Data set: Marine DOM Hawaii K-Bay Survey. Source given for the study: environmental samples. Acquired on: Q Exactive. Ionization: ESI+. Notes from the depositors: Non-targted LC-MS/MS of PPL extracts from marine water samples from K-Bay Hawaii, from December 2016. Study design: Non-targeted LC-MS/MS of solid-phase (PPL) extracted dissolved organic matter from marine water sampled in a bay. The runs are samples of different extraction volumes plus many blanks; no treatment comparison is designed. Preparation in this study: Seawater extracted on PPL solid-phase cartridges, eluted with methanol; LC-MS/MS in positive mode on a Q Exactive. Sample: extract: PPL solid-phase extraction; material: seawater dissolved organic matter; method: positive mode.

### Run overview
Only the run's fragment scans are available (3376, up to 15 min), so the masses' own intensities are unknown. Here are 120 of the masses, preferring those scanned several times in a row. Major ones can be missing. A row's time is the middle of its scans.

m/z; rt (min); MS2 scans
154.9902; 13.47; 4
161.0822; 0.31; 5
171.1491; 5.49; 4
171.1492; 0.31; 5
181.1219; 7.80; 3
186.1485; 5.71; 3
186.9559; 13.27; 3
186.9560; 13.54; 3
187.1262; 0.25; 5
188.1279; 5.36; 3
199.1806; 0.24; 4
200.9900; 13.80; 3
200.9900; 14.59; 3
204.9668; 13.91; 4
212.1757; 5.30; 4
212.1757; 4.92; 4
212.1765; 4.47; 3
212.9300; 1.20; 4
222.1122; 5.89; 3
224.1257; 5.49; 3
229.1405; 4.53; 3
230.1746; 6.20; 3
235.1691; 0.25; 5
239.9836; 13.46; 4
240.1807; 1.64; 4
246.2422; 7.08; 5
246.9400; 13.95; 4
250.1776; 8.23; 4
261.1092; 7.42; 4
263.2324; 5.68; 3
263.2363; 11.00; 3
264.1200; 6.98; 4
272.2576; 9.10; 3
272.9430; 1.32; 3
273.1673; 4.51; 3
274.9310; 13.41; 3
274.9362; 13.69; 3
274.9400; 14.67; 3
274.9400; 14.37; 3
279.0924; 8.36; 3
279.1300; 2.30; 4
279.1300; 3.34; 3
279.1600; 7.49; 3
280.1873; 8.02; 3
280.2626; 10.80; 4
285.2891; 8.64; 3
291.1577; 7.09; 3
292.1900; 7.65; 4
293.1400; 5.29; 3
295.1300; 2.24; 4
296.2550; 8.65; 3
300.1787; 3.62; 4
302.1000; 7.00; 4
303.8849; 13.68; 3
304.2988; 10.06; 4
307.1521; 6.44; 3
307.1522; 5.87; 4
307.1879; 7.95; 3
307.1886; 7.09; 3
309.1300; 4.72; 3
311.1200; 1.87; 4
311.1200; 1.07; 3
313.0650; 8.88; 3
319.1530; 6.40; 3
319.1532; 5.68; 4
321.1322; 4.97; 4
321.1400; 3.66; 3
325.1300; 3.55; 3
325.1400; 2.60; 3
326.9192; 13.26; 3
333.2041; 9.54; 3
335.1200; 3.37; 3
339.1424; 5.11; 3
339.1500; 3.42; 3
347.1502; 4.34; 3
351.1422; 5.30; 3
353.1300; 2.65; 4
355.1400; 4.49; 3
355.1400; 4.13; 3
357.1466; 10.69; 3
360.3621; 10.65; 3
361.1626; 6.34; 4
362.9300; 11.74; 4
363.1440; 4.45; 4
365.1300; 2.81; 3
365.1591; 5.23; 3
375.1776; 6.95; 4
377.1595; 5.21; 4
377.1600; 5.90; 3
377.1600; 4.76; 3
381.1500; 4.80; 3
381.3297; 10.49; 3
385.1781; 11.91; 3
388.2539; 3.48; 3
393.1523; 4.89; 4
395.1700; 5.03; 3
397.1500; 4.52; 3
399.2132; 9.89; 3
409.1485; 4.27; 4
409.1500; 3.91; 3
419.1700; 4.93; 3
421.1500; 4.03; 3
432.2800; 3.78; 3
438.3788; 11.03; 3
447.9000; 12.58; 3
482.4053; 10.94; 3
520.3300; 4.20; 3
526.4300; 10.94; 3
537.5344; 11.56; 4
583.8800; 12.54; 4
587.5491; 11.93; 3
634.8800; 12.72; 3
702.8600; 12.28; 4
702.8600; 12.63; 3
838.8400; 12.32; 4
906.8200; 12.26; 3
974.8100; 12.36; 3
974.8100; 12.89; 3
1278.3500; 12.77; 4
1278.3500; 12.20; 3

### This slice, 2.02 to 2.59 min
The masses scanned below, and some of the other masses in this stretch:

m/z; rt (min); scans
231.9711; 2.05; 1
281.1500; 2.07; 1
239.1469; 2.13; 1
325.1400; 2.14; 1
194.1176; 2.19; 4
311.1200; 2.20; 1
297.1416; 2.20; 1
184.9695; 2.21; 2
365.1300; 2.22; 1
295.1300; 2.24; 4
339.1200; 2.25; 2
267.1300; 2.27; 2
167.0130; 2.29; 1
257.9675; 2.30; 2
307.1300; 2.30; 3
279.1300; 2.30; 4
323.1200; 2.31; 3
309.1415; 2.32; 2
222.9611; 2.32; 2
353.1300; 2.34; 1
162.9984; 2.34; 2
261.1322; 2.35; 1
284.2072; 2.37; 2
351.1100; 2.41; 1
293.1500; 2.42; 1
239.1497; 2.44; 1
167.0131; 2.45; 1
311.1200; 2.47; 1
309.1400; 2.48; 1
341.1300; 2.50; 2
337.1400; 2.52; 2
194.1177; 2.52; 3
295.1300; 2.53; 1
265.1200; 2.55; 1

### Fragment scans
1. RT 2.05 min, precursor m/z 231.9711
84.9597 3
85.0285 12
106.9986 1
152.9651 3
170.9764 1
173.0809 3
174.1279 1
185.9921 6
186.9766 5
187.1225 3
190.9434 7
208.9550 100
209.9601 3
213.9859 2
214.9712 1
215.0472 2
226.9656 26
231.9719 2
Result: Reads as inorganic or metal-containing ion. Confidence 0.80.

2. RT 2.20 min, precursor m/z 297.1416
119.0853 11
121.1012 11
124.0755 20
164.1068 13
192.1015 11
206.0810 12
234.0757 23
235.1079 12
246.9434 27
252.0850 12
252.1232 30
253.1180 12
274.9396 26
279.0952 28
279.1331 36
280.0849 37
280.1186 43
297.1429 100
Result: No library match. Formula: undetermined. Mass differences fit C2H7N to 252.0850. Low-mass fragments fit 119.0853 C9H11+.

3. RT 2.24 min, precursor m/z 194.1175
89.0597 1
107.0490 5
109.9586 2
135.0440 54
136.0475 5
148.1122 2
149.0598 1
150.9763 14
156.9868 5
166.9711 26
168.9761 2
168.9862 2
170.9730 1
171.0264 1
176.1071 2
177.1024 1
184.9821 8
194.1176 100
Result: The ion is C11H16NO2+.

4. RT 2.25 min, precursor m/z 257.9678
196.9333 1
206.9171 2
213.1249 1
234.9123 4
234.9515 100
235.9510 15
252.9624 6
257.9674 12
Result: Reads as inorganic or metal-containing ion. A better scan would help confirm this. Confidence 0.78.

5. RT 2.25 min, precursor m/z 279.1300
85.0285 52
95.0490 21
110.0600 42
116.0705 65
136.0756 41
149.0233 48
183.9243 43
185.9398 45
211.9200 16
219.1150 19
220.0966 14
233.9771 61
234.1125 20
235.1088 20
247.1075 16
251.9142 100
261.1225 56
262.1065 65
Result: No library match. Formula: undetermined. Low-mass fragments fit 136.0756 C8H10NO+, 116.0705 C5H10NO2+, 110.0600 C6H8NO+, 95.0490 C6H7O+, 85.0285 C4H5O2+. Possible markers: 136.0756 (tyrosine immonium).

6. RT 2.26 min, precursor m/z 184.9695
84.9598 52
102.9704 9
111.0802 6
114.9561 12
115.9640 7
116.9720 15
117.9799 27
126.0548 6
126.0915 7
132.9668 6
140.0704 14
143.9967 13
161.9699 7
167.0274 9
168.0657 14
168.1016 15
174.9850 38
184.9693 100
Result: Reads as inorganic or metal-containing ion. Confidence 0.80.

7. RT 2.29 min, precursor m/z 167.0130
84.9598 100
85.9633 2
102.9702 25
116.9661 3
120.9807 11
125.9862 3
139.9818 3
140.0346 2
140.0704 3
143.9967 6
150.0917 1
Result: Reads as inorganic or metal-containing ion. Confidence 0.80.

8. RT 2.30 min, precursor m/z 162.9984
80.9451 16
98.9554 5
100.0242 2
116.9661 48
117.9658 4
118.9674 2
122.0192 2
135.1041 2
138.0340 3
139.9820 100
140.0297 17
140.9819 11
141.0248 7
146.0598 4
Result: Reads as inorganic or metal-containing ion. Confidence 0.80.

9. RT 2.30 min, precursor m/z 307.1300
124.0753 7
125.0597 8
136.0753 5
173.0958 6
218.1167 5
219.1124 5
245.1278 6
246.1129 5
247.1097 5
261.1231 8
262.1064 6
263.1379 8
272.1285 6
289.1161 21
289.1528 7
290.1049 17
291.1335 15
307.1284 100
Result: Ion formula probably C15H19N2O5+. A better scan would help confirm this. Confidence 0.58.
Peaks: 124.0753 = C7H10NO+ | 125.0597 = C7H9O2+ | 136.0753 = C8H10NO+ | 173.0958 = C12H13O+ | 218.1167 = C13H16NO2+ | 219.1124 = C12H15N2O2+ | 245.1278 = C14H17N2O2+ | 246.1129 = C14H16NO3+ | 261.1231 = C14H17N2O3+ | 262.1064 = C14H16NO4+ | 307.1284 = C15H19N2O5+ (precursor)

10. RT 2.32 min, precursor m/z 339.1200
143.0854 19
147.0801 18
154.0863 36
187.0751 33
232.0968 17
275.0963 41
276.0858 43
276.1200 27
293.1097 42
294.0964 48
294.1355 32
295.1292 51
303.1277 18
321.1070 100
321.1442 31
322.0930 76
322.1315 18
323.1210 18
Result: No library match. Formula: undetermined. Mass differences fit NH3 to 322.0930. Low-mass fragments fit 154.0863 C8H12NO2+, 143.0854 C11H11+.

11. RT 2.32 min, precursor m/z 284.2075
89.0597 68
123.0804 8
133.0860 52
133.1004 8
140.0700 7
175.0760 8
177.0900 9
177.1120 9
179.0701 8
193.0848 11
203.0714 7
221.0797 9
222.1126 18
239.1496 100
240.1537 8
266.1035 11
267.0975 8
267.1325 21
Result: C12H30NO6+; most likely C12H26O6 as [M+NH4]+. No structure assigned. A better scan would help confirm this. Confidence 0.84.
Peaks: 89.0597 = C4H9O2+ | 123.0804 = C8H11O+ | 133.0860 = C6H13O3+ | 133.1004 = C10H13+ | 239.1496 = C10H23O6+

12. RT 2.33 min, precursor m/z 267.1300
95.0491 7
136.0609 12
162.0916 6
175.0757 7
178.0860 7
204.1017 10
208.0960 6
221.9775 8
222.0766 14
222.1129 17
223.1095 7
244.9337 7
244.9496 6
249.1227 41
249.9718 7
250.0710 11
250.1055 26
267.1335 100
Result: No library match. Formula: undetermined. Low-mass fragments fit 95.0491 C6H7O+.

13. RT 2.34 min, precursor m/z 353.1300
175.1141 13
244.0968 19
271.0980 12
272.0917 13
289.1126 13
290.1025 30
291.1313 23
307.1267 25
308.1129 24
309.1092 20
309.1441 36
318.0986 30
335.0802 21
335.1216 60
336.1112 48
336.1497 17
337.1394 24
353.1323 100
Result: Ion formula probably C17H19F2N2O4+.

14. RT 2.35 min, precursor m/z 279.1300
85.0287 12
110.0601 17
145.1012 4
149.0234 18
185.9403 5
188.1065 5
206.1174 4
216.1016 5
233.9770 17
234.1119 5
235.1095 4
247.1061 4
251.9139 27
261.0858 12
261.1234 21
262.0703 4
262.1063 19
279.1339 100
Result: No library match. Formula: undetermined. Low-mass fragments fit 110.0601 C6H8NO+, 85.0287 C4H5O2+.

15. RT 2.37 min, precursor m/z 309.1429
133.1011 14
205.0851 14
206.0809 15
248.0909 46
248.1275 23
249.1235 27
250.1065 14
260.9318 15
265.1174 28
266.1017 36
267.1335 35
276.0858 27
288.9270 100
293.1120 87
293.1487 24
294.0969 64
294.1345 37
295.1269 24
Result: Ion formula probably C15H21N2O5+. A better scan would help confirm this. Confidence 0.72.
Peaks: 133.1011 = C10H13+ | 205.0851 = C12H13O3+ | 206.0809 = C11H12NO3+ | 248.0909 = C13H14NO4+ | 248.1275 = C14H18NO3+ | 249.1235 = C13H17N2O3+ | 250.1065 = C13H16NO4+ | 265.1174 = C13H17N2O4+ | 266.1017 = C13H16NO5+ | 267.1335 = C13H19N2O4+ | 293.1120 = C14H17N2O5+

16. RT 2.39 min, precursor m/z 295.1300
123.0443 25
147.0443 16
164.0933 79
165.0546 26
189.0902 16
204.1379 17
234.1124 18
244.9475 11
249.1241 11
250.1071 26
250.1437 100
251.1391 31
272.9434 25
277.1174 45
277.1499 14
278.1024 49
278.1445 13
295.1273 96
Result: Ion formula probably C14H19N2O5+. Confidence 0.61.
Peaks: 123.0443 = C7H7O2+ | 147.0443 = C9H7O2+ | 165.0546 = C9H9O3+ | 189.0902 = C12H13O2+ | 204.1379 = C13H18NO+ | 234.1124 = C13H16NO3+ | 249.1241 = C13H17N2O3+ | 250.1071 = C13H16NO4+ | 251.1391 = C13H19N2O3+ | 277.1174 = C14H17N2O4+ | 278.1024 = C14H16NO5+ | 295.1273 = C14H19N2O5+ (precursor)

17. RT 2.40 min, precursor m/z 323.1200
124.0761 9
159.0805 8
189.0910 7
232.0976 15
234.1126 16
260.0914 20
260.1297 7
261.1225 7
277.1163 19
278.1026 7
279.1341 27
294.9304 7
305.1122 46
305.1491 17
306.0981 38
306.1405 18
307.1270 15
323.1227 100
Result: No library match. Formula: undetermined. Mass differences fit CH2O2 to 277.1163. Low-mass fragments fit 124.0761 C7H10NO+.

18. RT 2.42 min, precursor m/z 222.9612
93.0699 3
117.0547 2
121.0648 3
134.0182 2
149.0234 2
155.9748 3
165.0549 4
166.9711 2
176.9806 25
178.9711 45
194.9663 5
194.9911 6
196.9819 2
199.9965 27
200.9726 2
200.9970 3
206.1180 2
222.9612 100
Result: Reads as inorganic or metal-containing ion. Confidence 0.80.

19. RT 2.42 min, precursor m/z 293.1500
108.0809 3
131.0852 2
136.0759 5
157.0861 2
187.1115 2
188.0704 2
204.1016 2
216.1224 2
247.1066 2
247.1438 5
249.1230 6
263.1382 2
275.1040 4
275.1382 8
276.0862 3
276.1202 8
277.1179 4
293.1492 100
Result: Ion formula probably C15H21N2O4+. A better scan would help confirm this. Confidence 0.84.
Peaks: 108.0809 = C7H10N+ | 131.0852 = C10H11+ | 136.0759 = C8H10NO+ | 157.0861 = C8H13O3+ | 187.1115 = C13H15O+ | 188.0704 = C11H10NO2+ | 204.1016 = C12H14NO2+ | 216.1224 = C10H18NO4+ | 247.1438 = C14H19N2O2+ | 249.1230 = C13H17N2O3+ | 263.1382 = C14H19N2O3+ | 275.1382 = C15H19N2O3+ | 277.1179 = C14H17N2O4+ | 293.1492 = C15H21N2O4+ (precursor)
Possible structures for C15H20N2O4 [M+H]+ (probability): Epiderstatin, CC1CC(C)C(O)=NC1=CC(=O)CC1CC(=O)N=C(O)C1, p=0.06 | Bripiodionen, CC(C)C1OC(=C2C(=O)C(CC(N)=O)N=C2O)C=CC1C, p=0.04 | CC1CC(C)C(O)=C(C(=N)CC2CC(=O)NC(=O)C2)C1=O, p=0.03 | other, p=0.87

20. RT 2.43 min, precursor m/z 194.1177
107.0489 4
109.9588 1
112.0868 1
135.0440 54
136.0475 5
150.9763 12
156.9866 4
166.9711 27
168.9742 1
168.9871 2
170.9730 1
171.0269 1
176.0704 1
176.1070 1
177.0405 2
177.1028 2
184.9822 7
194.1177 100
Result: Ion formula probably C11H16NO2+. Confidence 0.87.
Peaks: 107.0489 = C7H7O+ | 135.0440 = C8H7O2+ | 194.1177 = C11H16NO2+ (precursor)

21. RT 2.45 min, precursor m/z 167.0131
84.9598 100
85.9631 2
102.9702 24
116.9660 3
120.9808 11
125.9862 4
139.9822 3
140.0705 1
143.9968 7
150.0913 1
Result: Reads as inorganic or metal-containing ion. Confidence 0.80.

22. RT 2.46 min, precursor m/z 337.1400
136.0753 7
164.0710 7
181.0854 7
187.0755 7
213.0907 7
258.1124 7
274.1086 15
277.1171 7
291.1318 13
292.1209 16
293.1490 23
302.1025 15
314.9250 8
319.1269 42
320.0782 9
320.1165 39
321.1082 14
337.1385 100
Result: Ion formula probably C16H21N2O6+. A better scan would help confirm this. Confidence 0.54.
Peaks: 136.0753 = C8H10NO+ | 164.0710 = C9H10NO2+ | 181.0854 = C10H13O3+ | 187.0755 = C12H11O2+ | 213.0907 = C14H13O2+ | 258.1124 = C15H16NO3+ | 274.1086 = C15H16NO4+ | 277.1171 = C14H17N2O4+ | 293.1490 = C15H21N2O4+ | 302.1025 = C16H16NO5+ | 321.1082 = C15H17N2O6+ | 337.1385 = C16H21N2O6+ (precursor)

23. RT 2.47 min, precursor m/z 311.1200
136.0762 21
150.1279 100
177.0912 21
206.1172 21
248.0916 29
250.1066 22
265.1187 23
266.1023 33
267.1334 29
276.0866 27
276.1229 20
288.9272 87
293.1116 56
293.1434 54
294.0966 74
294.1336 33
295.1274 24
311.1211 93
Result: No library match. Formula: undetermined. Low-mass fragments fit 136.0762 C8H10NO+. Possible markers: 136.0762 (tyrosine immonium).

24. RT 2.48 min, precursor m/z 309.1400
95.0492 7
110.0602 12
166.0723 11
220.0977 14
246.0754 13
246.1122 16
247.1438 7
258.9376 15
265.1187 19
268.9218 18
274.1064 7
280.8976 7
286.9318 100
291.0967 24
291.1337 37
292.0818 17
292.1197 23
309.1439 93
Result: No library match. Formula: undetermined. Low-mass fragments fit 166.0723 C6H8N5O+, 110.0602 C6H8NO+, 95.0492 C6H7O+.

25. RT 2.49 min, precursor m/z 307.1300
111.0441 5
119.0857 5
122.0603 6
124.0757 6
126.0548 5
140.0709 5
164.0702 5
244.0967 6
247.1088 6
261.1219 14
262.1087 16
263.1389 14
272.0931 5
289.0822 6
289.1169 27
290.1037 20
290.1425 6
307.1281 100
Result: Ion formula probably C15H19N2O5+. A better scan would help confirm this. Confidence 0.56.
Peaks: 111.0441 = C6H7O2+ | 119.0857 = C9H11+ | 122.0603 = C7H8NO+ | 124.0757 = C7H10NO+ | 126.0548 = C6H8NO2+ | 140.0709 = C7H10NO2+ | 164.0702 = C9H10NO2+ | 244.0967 = C14H14NO3+ | 247.1088 = C13H15N2O3+ | 263.1389 = C14H19N2O3+ | 272.0931 = C15H14NO4+ | 290.1037 = C15H16NO5+ | 307.1281 = C15H19N2O5+ (precursor)

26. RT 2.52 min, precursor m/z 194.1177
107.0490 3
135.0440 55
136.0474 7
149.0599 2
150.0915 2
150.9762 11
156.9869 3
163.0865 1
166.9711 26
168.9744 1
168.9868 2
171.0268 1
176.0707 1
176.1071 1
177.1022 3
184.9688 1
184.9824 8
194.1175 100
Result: Ion formula probably C11H16NO2+. Confidence 0.82.
Peaks: 107.0490 = C7H7O+ | 135.0440 = C8H7O2+ | 194.1175 = C11H16NO2+ (precursor)

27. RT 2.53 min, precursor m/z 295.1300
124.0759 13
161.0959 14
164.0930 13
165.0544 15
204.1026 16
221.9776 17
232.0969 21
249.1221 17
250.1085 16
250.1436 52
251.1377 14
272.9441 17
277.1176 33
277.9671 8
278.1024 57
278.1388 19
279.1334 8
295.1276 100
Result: Reads as calcium adduct ion (CaC11H24N2O3Na+). Confidence 0.54.

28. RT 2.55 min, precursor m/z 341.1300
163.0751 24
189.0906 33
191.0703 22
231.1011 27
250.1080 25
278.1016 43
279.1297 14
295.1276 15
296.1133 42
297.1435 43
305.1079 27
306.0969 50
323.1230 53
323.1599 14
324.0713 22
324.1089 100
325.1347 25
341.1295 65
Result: Reads as metal adduct ion. Confidence 0.55.

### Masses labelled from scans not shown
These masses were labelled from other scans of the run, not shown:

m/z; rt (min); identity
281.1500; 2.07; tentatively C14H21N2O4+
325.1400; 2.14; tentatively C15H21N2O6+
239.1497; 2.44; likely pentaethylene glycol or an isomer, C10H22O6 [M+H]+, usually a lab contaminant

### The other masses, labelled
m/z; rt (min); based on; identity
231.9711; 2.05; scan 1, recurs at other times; probably an inorganic or metal-containing ion (perhaps background, or a peak's tail)
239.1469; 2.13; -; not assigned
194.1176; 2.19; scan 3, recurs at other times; probably C11H16NO2+ (perhaps background, or a peak's tail)
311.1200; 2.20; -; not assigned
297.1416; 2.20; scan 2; not assigned
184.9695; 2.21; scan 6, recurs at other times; probably an inorganic or metal-containing ion (perhaps background, or a peak's tail)
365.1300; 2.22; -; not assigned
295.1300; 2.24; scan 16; tentatively C14H19N2O5+
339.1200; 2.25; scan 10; not assigned
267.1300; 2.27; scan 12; not assigned
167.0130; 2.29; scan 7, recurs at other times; probably an inorganic or metal-containing ion (perhaps background, or a peak's tail)
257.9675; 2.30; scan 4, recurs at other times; probably an inorganic or metal-containing ion (perhaps background, or a peak's tail)
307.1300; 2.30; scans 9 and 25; tentatively C15H19N2O5+
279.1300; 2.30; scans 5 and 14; not assigned
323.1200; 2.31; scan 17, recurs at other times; not assigned (perhaps background, or a peak's tail)
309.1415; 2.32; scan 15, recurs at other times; tentatively C15H21N2O5+ (perhaps background, or a peak's tail)
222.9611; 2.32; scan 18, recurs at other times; probably an inorganic or metal-containing ion (perhaps background, or a peak's tail)
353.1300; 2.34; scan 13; tentatively C17H19F2N2O4+
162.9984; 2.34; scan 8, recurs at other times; probably an inorganic or metal-containing ion (perhaps background, or a peak's tail)
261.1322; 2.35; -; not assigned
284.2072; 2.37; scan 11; probably C12H26O6 [M+NH4]+
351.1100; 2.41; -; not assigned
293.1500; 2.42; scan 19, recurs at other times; tentatively C15H21N2O4+ (perhaps background, or a peak's tail)
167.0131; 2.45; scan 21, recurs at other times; probably an inorganic or metal-containing ion (perhaps background, or a peak's tail)
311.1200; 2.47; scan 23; not assigned
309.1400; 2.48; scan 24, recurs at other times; not assigned (perhaps background, or a peak's tail)
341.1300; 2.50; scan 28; probably a metal adduct ion
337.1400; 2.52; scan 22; tentatively C16H21N2O6+
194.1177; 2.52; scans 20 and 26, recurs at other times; tentatively C11H16NO2+ (perhaps background, or a peak's tail)
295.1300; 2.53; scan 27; probably a calcium adduct ion
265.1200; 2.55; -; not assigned